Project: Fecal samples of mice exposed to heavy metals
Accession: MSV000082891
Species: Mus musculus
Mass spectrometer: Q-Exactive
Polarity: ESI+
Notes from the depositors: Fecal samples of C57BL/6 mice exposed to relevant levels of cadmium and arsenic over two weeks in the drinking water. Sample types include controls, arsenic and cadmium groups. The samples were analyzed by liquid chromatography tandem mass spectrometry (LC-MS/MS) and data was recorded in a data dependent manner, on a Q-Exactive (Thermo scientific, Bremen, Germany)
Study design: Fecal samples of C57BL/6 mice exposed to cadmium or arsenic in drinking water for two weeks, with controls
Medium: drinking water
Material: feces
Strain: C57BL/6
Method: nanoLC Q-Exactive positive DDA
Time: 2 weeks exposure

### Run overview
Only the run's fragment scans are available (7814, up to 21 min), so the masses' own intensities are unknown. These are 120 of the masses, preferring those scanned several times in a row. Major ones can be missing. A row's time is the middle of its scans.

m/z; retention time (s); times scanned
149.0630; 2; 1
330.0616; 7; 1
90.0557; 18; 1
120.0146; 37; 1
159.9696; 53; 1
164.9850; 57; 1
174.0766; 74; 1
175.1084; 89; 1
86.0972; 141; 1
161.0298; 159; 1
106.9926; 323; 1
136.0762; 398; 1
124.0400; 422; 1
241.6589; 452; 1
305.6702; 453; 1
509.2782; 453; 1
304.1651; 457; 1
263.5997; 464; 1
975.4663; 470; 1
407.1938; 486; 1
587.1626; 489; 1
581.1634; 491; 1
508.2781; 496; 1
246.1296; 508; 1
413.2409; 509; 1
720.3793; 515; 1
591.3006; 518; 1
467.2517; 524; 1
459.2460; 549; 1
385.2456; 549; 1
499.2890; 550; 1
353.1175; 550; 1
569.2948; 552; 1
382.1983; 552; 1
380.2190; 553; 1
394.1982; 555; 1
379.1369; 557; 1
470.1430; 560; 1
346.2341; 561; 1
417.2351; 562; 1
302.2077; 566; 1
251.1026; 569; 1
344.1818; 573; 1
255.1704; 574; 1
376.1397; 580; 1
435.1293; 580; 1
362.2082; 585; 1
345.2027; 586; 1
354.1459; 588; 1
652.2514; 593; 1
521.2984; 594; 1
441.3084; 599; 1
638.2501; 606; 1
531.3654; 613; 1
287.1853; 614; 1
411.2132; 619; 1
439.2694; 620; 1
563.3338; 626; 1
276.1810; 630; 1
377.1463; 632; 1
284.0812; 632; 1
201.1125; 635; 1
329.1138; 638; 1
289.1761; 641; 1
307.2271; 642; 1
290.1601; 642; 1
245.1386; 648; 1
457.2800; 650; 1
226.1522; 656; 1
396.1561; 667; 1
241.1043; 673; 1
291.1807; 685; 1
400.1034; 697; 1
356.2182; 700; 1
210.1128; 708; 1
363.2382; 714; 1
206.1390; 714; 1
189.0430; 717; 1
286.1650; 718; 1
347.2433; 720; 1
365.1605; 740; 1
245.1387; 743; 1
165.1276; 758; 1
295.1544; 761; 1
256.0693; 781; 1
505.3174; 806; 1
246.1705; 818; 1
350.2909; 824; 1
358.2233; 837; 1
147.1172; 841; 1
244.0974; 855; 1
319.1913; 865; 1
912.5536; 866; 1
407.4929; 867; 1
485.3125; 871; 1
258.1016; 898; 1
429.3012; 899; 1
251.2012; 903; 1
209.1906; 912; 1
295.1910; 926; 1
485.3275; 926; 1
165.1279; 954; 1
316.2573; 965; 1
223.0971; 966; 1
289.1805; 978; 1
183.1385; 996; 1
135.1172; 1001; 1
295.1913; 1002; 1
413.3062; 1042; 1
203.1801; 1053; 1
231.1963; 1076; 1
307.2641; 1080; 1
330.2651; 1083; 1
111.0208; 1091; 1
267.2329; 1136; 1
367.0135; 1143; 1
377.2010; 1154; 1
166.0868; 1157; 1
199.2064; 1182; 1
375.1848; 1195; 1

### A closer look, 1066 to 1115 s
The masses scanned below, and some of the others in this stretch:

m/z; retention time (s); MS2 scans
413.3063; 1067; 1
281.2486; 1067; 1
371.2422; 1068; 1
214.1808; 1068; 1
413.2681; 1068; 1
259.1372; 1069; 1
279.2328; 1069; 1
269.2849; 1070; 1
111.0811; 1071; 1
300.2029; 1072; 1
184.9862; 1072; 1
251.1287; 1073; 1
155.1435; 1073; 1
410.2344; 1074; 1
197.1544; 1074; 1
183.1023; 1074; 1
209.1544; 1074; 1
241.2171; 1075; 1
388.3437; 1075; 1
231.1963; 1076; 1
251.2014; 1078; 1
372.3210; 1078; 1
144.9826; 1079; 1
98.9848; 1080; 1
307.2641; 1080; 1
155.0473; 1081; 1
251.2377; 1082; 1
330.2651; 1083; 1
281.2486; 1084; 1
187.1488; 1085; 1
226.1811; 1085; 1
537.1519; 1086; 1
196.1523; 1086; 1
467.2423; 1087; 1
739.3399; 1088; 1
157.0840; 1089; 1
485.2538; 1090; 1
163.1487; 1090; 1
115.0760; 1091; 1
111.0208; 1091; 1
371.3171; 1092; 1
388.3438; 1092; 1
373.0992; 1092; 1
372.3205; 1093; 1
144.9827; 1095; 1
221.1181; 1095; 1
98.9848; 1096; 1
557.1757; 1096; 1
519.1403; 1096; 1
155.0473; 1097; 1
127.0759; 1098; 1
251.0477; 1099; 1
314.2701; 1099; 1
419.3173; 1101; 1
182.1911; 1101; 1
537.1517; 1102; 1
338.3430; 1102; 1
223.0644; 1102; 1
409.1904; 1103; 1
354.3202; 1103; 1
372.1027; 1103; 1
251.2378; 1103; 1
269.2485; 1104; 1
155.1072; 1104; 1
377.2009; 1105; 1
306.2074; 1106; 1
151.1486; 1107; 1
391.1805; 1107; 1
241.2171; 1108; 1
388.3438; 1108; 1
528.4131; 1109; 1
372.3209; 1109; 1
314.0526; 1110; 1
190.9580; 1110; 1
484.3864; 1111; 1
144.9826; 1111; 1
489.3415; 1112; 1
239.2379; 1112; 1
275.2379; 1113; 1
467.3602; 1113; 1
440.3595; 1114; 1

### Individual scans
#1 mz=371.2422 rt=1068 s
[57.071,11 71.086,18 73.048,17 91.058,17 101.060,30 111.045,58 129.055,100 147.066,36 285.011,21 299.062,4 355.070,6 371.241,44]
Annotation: Reads as siloxane background ion. This scan alone may not settle the call.

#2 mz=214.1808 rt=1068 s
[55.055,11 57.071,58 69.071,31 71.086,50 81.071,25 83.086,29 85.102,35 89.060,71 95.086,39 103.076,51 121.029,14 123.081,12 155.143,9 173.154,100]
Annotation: Tentative composition C12H24NO2+.
Assigned peaks: 55.055 C4H7+ loss of C8H17NO2; 57.071 C4H9+ loss of C8H15NO2; 69.071 C5H9+ loss of C7H15NO2; 71.086 C5H11+ loss of C7H13NO2; 81.071 C6H9+ loss of C6H15NO2; 83.086 C6H11+ loss of C6H13NO2; 85.102 C6H13+ loss of C6H11NO2; 95.086 C7H11+ loss of C5H13NO2; 103.076 C5H11O2+ loss of C7H13N; 155.143 C10H19O+ loss of C2H5NO; 173.154 C10H21O2+ loss of C2H3N

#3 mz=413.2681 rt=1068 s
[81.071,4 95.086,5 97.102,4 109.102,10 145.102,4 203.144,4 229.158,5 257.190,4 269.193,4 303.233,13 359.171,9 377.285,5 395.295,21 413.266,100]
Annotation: Fragments with one fitting formula: 145.102 C11H13+, 109.102 C8H13+, 97.102 C7H13+, 95.086 C7H11+, 81.071 C6H9+.

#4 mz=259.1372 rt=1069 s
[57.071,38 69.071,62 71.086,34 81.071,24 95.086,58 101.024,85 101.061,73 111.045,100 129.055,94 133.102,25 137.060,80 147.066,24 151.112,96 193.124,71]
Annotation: Tentative formulas, best first: C13H23O3S+ 0.86. Under C13H23O3S+: peaks explained: 193.124 C12H17O2+, 151.112 C10H15O+, 137.060 C8H9O2+, 133.102 C10H13+, 129.055 C6H9O3+, 111.045 C6H7O2+, 101.061 C5H9O2+, 101.024 C4H5O3+, 95.086 C7H11+, 81.071 C6H9+, 71.086 C5H11+, 69.071 C5H9+, 57.071 C4H9+.

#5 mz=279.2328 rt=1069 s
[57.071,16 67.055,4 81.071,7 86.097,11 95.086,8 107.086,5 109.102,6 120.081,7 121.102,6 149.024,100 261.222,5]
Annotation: Fragments with one fitting formula: 121.102 C9H13+, 109.102 C8H13+, 95.086 C7H11+, 86.097 C5H12N+, 81.071 C6H9+, 57.071 C4H9+.

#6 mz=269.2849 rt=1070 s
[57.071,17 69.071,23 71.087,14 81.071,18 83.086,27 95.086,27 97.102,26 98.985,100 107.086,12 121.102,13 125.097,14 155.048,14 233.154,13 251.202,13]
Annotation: Likely formula C18H36O ([M+H]+, ion C18H37O+).

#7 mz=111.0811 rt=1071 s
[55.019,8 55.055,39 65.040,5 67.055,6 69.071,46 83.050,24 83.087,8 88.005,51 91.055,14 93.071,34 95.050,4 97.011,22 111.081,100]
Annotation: Likely formula C7H10O ([M+H]+, ion C7H11O+).
Possible structures for C7H10O [M+H]+ (probability): 3-cyclohexene-1-carboxaldehyde, O=CC1CC=CCC1 36%; none of these 64%
Assigned peaks: 55.019 C3H3O+ loss of C4H8; 55.055 C4H7+ loss of C3H4O; 65.040 C5H5+ loss of C2H6O; 67.055 C5H7+ loss of C2H4O; 69.071 C5H9+ loss of C2H2O; 83.050 C5H7O+ loss of C2H4; 83.087 C6H11+ loss of CO; 93.071 C7H9+ loss of H2O; 95.050 C6H7O+ loss of CH4; 111.081 C7H11O+ (precursor)

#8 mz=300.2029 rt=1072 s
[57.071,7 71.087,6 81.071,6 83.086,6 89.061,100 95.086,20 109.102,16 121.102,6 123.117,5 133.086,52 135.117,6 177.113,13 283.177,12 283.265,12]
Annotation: Likely Hexaethylene glycol, OCCOCCOCCOCCOCCOCCO (C12H26O7, [M+NH4]+). Likely class: Organooxygen compounds.
Possible structures for C12H26O7 [M+NH4]+ (probability): Hexaethylene glycol, OCCOCCOCCOCCOCCOCCO 89%; none of these 11%
Assigned peaks: 57.071 C4H9+; 71.087 C5H11+; 81.071 C6H9+; 83.086 C6H11+; 89.061 C4H9O2+ from *CCOCCO; 95.086 C7H11+; 109.102 C8H13+; 121.102 C9H13+; 123.117 C9H15+; 133.086 C6H13O3+ from *CCOCCOCCO; 135.117 C10H15+; 283.177 C12H27O7+ loss of NH3

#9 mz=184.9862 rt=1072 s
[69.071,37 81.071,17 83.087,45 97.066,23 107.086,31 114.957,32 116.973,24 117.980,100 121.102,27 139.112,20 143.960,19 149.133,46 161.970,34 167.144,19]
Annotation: Unassigned.

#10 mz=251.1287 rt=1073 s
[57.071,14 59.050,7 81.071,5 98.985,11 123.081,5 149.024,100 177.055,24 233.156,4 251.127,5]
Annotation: Likely formula C14H18O4 ([M+H]+, ion C14H19O4+). Likely class: Benzene and substituted derivatives.
Possible structures for C14H18O4 [M+H]+ (probability): 2-O-butyl 1-O-ethyl benzene-1,2-dicarboxylate, CCCCOC(=O)c1ccccc1C(=O)OCC 7%; 1-O-ethyl 2-O-(2-methylpropyl) benzene-1,2-dicarboxylate, CCOC(=O)c1ccccc1C(=O)OCC(C)C 4%; none of these 89%
Assigned peaks: 57.071 C4H9+ loss of C10H10O4; 59.050 C3H7O+ loss of C11H12O3; 81.071 C6H9+ loss of C8H10O4; 123.081 C8H11O+ loss of C6H8O3; 149.024 C8H5O3+ loss of C6H14O; 177.055 C10H9O3+ loss of C4H10O; 251.127 C14H19O4+ (precursor)

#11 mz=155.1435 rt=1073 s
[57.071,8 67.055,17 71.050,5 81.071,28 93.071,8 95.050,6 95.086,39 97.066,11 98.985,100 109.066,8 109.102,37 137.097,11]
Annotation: Likely formula C10H18O ([M+H]+, ion C10H19O+).
Assigned peaks: 57.071 C4H9+ loss of C6H10O; 67.055 C5H7+ loss of C5H12O; 71.050 C4H7O+ loss of C6H12; 81.071 C6H9+ loss of C4H10O; 93.071 C7H9+; 95.086 C7H11+ loss of C3H8O; 97.066 C6H9O+ loss of C4H10; 109.102 C8H13+ loss of C2H6O

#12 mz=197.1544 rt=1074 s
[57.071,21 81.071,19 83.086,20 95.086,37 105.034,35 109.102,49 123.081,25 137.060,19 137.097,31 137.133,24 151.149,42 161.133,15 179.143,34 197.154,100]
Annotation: Ion formula C12H21O2+; adduct and structure open.
Assigned peaks: 57.071 C4H9+ loss of C8H12O2; 81.071 C6H9+ loss of C6H12O2; 83.086 C6H11+ loss of C6H10O2; 95.086 C7H11+ loss of C5H10O2; 109.102 C8H13+ loss of C4H8O2; 123.081 C8H11O+ loss of C4H10O; 137.097 C9H13O+ loss of C3H8O; 137.133 C10H17+ loss of C2H4O2; 151.149 C11H19+ loss of CH2O2; 161.133 C12H17+ loss of 2 H2O; 179.143 C12H19O+ loss of H2O; 197.154 C12H21O2+ (precursor)

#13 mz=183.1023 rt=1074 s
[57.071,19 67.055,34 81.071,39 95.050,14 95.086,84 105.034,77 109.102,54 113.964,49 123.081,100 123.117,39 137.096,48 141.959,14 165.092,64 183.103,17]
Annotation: Likely formula C10H14O3 ([M+H]+, ion C10H15O3+).
Assigned peaks: 57.071 C4H9+ loss of C6H6O3; 67.055 C5H7+ loss of C5H8O3; 81.071 C6H9+ loss of C4H6O3; 95.050 C6H7O+ loss of C4H8O2; 95.086 C7H11+ loss of C3H4O3; 105.034 C7H5O+; 109.102 C8H13+ loss of C2H2O3; 123.081 C8H11O+ loss of C2H4O2; 137.096 C9H13O+ loss of CH2O2; 165.092 C10H13O2+ loss of H2O; 183.103 C10H15O3+ (precursor)

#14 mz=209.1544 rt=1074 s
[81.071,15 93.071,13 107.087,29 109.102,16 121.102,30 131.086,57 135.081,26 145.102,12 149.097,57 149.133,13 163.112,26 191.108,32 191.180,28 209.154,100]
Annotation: Ion formula C13H21O2+; adduct and structure open.
Assigned peaks: 81.071 C6H9+ loss of C7H12O2; 93.071 C7H9+ loss of C6H12O2; 107.087 C8H11+ loss of C5H10O2; 109.102 C8H13+ loss of C5H8O2; 121.102 C9H13+ loss of C4H8O2; 131.086 C10H11+; 135.081 C9H11O+ loss of C4H10O; 145.102 C11H13+; 149.097 C10H13O+ loss of C3H8O; 149.133 C11H17+ loss of C2H4O2; 163.112 C11H15O+ loss of C2H6O; 209.154 C13H21O2+ (precursor)

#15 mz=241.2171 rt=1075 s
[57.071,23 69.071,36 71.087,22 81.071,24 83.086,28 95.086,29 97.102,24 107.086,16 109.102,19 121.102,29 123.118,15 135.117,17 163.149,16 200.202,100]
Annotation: Ion formula C15H29O2+; adduct and structure open.
Assigned peaks: 57.071 C4H9+ loss of C11H20O2; 69.071 C5H9+ loss of C10H20O2; 71.087 C5H11+ loss of C10H18O2; 81.071 C6H9+ loss of C9H20O2; 83.086 C6H11+ loss of C9H18O2; 95.086 C7H11+ loss of C8H18O2; 97.102 C7H13+ loss of C8H16O2; 107.086 C8H11+; 109.102 C8H13+ loss of C7H16O2; 121.102 C9H13+; 123.118 C9H15+ loss of C6H14O2; 163.149 C12H19+

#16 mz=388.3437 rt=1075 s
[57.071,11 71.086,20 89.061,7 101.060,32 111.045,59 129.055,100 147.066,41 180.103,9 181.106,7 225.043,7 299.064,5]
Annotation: Tentative composition C22H46NO4+. This ion alone may not settle the call.
Assigned peaks: 57.071 C4H9+; 71.086 C5H11+; 101.060 C5H9O2+; 111.045 C6H7O2+; 129.055 C6H9O3+; 147.066 C6H11O4+

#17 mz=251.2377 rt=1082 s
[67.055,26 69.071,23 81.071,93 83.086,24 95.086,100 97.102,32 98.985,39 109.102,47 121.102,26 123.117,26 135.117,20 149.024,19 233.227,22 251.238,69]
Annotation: Ion formula C17H31O+; adduct and structure open.
Assigned peaks: 67.055 C5H7+ loss of C12H24O; 69.071 C5H9+ loss of C12H22O; 81.071 C6H9+ loss of C11H22O; 83.086 C6H11+ loss of C11H20O; 95.086 C7H11+ loss of C10H20O; 97.102 C7H13+ loss of C10H18O; 109.102 C8H13+ loss of C9H18O; 121.102 C9H13+ loss of C8H18O; 123.117 C9H15+ loss of C8H16O; 135.117 C10H15+ loss of C7H16O; 233.227 C17H29+ loss of H2O; 251.238 C17H31O+ (precursor)

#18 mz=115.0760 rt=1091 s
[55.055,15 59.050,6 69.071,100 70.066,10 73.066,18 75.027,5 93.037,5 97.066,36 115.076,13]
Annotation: Losses from the precursor: H2O to 97.066, C2H2O to 73.066, CH2O2 to 69.071, C2H4O2 to 55.055. Fragments with one fitting formula: 97.066 C6H9O+, 73.066 C4H9O+, 70.066 C4H8N+, 69.071 C5H9+, 59.050 C3H7O+, 55.055 C4H7+.

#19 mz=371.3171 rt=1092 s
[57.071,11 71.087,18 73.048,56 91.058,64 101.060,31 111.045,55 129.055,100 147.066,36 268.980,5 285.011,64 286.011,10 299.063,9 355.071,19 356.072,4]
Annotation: [M+H]+ of C22H42O4; best candidate, uncertain: Di(2-ethylhexyl) adipate, CCCCC(CC)COC(=O)CCCCC(=O)OCC(CC)CCCC. Likely class: Fatty Acyls.
Possible structures for C22H42O4 [M+H]+ (probability): Di(2-ethylhexyl) adipate, CCCCC(CC)COC(=O)CCCCC(=O)OCC(CC)CCCC 63%; Dioctyl adipate, CCCCCCCCOC(=O)CCCCC(=O)OCCCCCCCC 9%; none of these 28%
Assigned peaks: 57.071 C4H9+; 71.087 C5H11+; 101.060 C5H9O2+; 111.045 C6H7O2+; 129.055 C6H9O3+; 147.066 C6H11O4+

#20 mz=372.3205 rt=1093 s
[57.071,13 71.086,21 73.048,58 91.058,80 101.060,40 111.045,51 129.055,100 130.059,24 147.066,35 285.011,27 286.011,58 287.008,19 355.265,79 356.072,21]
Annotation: Tentative composition C22H43O4+. The selected precursor is its M+1 isotope peak.

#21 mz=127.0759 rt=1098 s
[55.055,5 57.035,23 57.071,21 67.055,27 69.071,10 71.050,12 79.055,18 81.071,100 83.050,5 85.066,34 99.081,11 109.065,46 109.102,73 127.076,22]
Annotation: Likely formula C7H10O2 ([M+H]+, ion C7H11O2+).
Possible structures for C7H10O2 [M+H]+ (probability): 2-oxohept-3-enal, CCCC=CC(=O)C=O 4%; 5-[(E)-prop-1-enyl]oxolan-2-one, CC=CC1CCC(=O)O1 3%; 6-hydroxy-2-methylhexa-2,4-dienal, CC(C=O)=CC=CCO 3%; none of these 90%
Assigned peaks: 55.055 C4H7+ loss of C3H4O2; 57.035 C3H5O+ loss of C4H6O; 57.071 C4H9+ loss of C3H2O2; 67.055 C5H7+ loss of C2H4O2; 69.071 C5H9+ loss of C2H2O2; 71.050 C4H7O+ loss of C3H4O; 79.055 C6H7+ loss of CH4O2; 81.071 C6H9+ loss of CH2O2; 83.050 C5H7O+ loss of C2H4O; 85.066 C5H9O+ loss of C2H2O; 99.081 C6H11O+ loss of CO; 109.065 C7H9O+ loss of H2O; 127.076 C7H11O2+ (precursor)

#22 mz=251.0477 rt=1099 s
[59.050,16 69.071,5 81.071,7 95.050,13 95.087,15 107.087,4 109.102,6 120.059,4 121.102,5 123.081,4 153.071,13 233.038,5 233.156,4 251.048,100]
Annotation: Tentative composition C14H12KO2+. This ion alone may not settle the call.

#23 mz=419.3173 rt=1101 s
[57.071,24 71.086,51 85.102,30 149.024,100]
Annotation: Tentative formulas, best first: C26H43O4+ 0.89. Top candidate: [M+H]+ of C26H42O4. Under C26H43O4+: peaks explained: 149.024 C8H5O3+, 85.102 C6H13+, 71.086 C5H11+, 57.071 C4H9+.

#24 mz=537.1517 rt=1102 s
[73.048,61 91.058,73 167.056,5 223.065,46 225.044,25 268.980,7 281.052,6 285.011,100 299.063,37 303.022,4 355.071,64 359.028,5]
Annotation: Reads as siloxane background ion.

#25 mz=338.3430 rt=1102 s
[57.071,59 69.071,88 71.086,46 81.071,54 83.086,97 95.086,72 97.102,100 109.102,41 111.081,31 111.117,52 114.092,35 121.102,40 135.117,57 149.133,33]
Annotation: Likely formula C22H43NO ([M+H]+, ion C22H44NO+). Likely class: Fatty Acyls.
Assigned peaks: 57.071 C4H9+; 69.071 C5H9+; 71.086 C5H11+; 81.071 C6H9+; 83.086 C6H11+; 95.086 C7H11+; 97.102 C7H13+; 109.102 C8H13+; 111.081 C7H11O+; 111.117 C8H15+; 114.092 C6H12NO+; 121.102 C9H13+; 135.117 C10H15+; 149.133 C11H17+

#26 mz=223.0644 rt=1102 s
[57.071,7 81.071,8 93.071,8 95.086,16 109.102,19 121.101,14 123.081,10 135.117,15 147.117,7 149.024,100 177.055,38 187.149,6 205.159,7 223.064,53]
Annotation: Fragments with one fitting formula: 95.086 C7H11+, 93.071 C7H9+, 81.071 C6H9+, 57.071 C4H9+.

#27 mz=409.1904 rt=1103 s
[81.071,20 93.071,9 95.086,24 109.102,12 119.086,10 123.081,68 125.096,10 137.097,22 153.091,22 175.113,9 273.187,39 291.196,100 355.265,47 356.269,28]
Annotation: Fragments with one fitting formula: 137.097 C9H13O+, 119.086 C9H11+, 109.102 C8H13+, 95.086 C7H11+, 93.071 C7H9+, 81.071 C6H9+.

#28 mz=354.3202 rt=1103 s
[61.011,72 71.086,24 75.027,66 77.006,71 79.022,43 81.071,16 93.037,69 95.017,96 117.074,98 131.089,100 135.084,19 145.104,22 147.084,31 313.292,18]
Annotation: Fragments with one fitting formula: 81.071 C6H9+, 71.086 C5H11+.

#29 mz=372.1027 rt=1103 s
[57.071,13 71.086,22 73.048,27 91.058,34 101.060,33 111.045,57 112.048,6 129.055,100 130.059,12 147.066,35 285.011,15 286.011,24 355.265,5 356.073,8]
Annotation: Tentative formulas, best first: C18H18N3O4S+ 0.85. Top candidate: [M+H]+ of C18H17N3O4S. Under C18H18N3O4S+: peaks explained: 356.073 C17H14N3O4S+, 147.066 C6H11O4+, 129.055 C6H9O3+, 111.045 C6H7O2+, 101.060 C5H9O2+, 91.058 C4H11S+, 71.086 C5H11+, 57.071 C4H9+.

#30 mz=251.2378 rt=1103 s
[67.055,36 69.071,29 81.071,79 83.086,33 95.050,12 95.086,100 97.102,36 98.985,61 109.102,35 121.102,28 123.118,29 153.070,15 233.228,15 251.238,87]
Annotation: Ion formula C17H31O+; adduct and structure open.
Assigned peaks: 67.055 C5H7+ loss of C12H24O; 69.071 C5H9+ loss of C12H22O; 81.071 C6H9+ loss of C11H22O; 83.086 C6H11+ loss of C11H20O; 95.050 C6H7O+ loss of C11H24; 95.086 C7H11+ loss of C10H20O; 97.102 C7H13+ loss of C10H18O; 109.102 C8H13+ loss of C9H18O; 121.102 C9H13+ loss of C8H18O; 123.118 C9H15+ loss of C8H16O; 233.228 C17H29+ loss of H2O; 251.238 C17H31O+ (precursor)

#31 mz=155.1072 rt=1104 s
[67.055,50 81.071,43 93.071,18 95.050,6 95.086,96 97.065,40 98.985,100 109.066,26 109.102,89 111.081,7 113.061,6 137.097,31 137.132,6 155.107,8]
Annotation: Likely formula C9H14O2 ([M+H]+, ion C9H15O2+).
Assigned peaks: 67.055 C5H7+ loss of C4H8O2; 81.071 C6H9+ loss of C3H6O2; 93.071 C7H9+ loss of C2H6O2; 95.050 C6H7O+ loss of C3H8O; 95.086 C7H11+ loss of C2H4O2; 97.065 C6H9O+ loss of C3H6O; 109.066 C7H9O+ loss of C2H6O; 109.102 C8H13+ loss of CH2O2; 111.081 C7H11O+ loss of C2H4O; 113.061 C6H9O2+ loss of C3H6; 137.097 C9H13O+ loss of H2O; 155.107 C9H15O2+ (precursor)

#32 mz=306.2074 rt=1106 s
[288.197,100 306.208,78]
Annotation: Ion formula C18H28NO3+; adduct and structure open.
Assigned peaks: 288.197 C18H26NO2+ loss of H2O; 306.208 C18H28NO3+ (precursor)

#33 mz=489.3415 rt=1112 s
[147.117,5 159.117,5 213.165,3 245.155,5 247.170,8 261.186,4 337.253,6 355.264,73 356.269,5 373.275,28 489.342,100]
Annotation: Fragments with one fitting formula: 159.117 C12H15+, 147.117 C11H15+.

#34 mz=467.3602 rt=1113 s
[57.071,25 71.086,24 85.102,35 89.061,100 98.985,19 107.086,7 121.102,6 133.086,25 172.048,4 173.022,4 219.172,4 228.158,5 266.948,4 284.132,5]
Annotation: Tentatively CCCCCCCCCCOCCOCCOCCOCCOCCOCCOCCO or a related isomer (C24H50O8, [M+H]+). Likely class: Organooxygen compounds.
Possible structures for C24H50O8 [M+H]+ (probability): CCCCCCCCCCOCCOCCOCCOCCOCCOCCOCCO 33%; none of these 67%
Assigned peaks: 57.071 C4H9+; 71.086 C5H11+; 85.102 C6H13+; 89.061 C4H9O2+; 107.086 C8H11+; 121.102 C9H13+; 133.086 C6H13O3+

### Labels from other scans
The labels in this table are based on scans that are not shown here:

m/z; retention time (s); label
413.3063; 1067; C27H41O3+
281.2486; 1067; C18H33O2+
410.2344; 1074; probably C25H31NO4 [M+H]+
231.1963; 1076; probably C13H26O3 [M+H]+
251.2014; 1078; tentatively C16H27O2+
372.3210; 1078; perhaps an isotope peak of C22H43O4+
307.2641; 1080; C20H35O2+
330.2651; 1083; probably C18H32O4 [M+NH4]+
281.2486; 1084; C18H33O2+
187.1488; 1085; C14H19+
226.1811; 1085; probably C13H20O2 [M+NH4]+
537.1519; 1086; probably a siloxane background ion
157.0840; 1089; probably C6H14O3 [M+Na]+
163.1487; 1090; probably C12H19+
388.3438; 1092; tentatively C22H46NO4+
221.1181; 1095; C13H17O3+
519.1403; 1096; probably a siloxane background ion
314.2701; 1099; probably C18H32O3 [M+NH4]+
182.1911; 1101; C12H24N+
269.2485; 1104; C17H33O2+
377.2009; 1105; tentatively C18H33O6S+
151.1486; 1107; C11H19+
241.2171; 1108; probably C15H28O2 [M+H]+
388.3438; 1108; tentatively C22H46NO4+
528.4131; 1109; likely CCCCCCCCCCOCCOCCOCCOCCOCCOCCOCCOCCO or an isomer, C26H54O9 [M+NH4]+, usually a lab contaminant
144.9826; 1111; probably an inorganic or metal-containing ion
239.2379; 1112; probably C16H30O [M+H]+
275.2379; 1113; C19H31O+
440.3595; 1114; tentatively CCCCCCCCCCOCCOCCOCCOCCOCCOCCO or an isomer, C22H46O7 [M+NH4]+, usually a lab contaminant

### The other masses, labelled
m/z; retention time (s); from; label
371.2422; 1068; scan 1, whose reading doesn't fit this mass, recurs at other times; unknown (perhaps background, or a peak's tail)
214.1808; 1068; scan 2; tentatively C12H24NO2+
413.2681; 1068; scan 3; unknown
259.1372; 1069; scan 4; unknown
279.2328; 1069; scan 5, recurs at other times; unknown (perhaps background, or a peak's tail)
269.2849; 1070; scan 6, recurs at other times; probably C18H36O [M+H]+ (perhaps background, or a peak's tail)
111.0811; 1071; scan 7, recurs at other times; probably C7H10O [M+H]+ (perhaps background, or a peak's tail)
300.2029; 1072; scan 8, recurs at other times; likely Hexaethylene glycol, C12H26O7 [M+NH4]+, usually a lab contaminant (perhaps background, or a peak's tail)
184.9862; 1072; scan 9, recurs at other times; unknown (perhaps background, or a peak's tail)
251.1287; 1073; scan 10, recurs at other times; probably C14H18O4 [M+H]+ (perhaps background, or a peak's tail)
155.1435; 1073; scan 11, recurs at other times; probably C10H18O [M+H]+ (perhaps background, or a peak's tail)
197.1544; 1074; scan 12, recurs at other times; C12H21O2+ (perhaps background, or a peak's tail)
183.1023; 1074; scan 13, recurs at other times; probably C10H14O3 [M+H]+ (perhaps background, or a peak's tail)
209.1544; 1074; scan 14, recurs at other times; C13H21O2+ (perhaps background, or a peak's tail)
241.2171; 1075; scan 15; C15H29O2+
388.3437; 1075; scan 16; tentatively C22H46NO4+
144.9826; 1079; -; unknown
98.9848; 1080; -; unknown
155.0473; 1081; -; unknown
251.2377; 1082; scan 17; C17H31O+
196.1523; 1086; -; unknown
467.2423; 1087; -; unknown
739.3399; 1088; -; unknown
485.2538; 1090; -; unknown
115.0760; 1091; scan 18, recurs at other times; unknown (perhaps background, or a peak's tail)
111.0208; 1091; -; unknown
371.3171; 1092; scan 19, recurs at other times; tentatively Di(2-ethylhexyl) adipate, C22H42O4 [M+H]+, usually a lab contaminant (perhaps background, or a peak's tail)
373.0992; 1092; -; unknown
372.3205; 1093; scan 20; perhaps an isotope peak of C22H43O4+
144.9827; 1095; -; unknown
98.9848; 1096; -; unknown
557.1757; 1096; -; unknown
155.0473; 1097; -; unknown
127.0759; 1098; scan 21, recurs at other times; probably C7H10O2 [M+H]+ (perhaps background, or a peak's tail)
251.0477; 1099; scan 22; tentatively C14H12KO2+
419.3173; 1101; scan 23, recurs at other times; unknown (perhaps background, or a peak's tail)
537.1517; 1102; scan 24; probably a siloxane background ion
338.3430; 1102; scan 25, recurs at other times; probably C22H43NO [M+H]+ (perhaps background, or a peak's tail)
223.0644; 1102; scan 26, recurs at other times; unknown (perhaps background, or a peak's tail)
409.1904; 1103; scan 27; unknown
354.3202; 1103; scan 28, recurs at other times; unknown (perhaps background, or a peak's tail)
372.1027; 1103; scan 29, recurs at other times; unknown (perhaps background, or a peak's tail)
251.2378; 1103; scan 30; C17H31O+
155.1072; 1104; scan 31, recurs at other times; probably C9H14O2 [M+H]+ (perhaps background, or a peak's tail)
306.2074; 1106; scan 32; C18H28NO3+
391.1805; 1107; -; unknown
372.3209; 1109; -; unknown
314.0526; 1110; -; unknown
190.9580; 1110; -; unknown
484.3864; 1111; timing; probably [M+NH4]+ of the molecule that gives 467.3602 (tentatively CCCCCCCCCCOCCOCCOCCOCCOCCOCCOCCO or an isomer), usually a lab contaminant
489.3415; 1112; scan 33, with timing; probably [M+Na]+ of the molecule that gives 467.3602 (tentatively CCCCCCCCCCOCCOCCOCCOCCOCCOCCOCCO or an isomer), usually a lab contaminant
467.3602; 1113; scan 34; tentatively CCCCCCCCCCOCCOCCOCCOCCOCCOCCOCCO or an isomer, C24H50O8 [M+H]+, usually a lab contaminant

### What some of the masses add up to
- At 1113 s, 3 masses probably come from one molecule, tentatively CCCCCCCCCCOCCOCCOCCOCCOCCOCCOCCO or an isomer (C24H50O8), usually a lab contaminant: 467.3602 [M+H]+, 489.3415 [M+Na]+ and 484.3864 [M+NH4]+.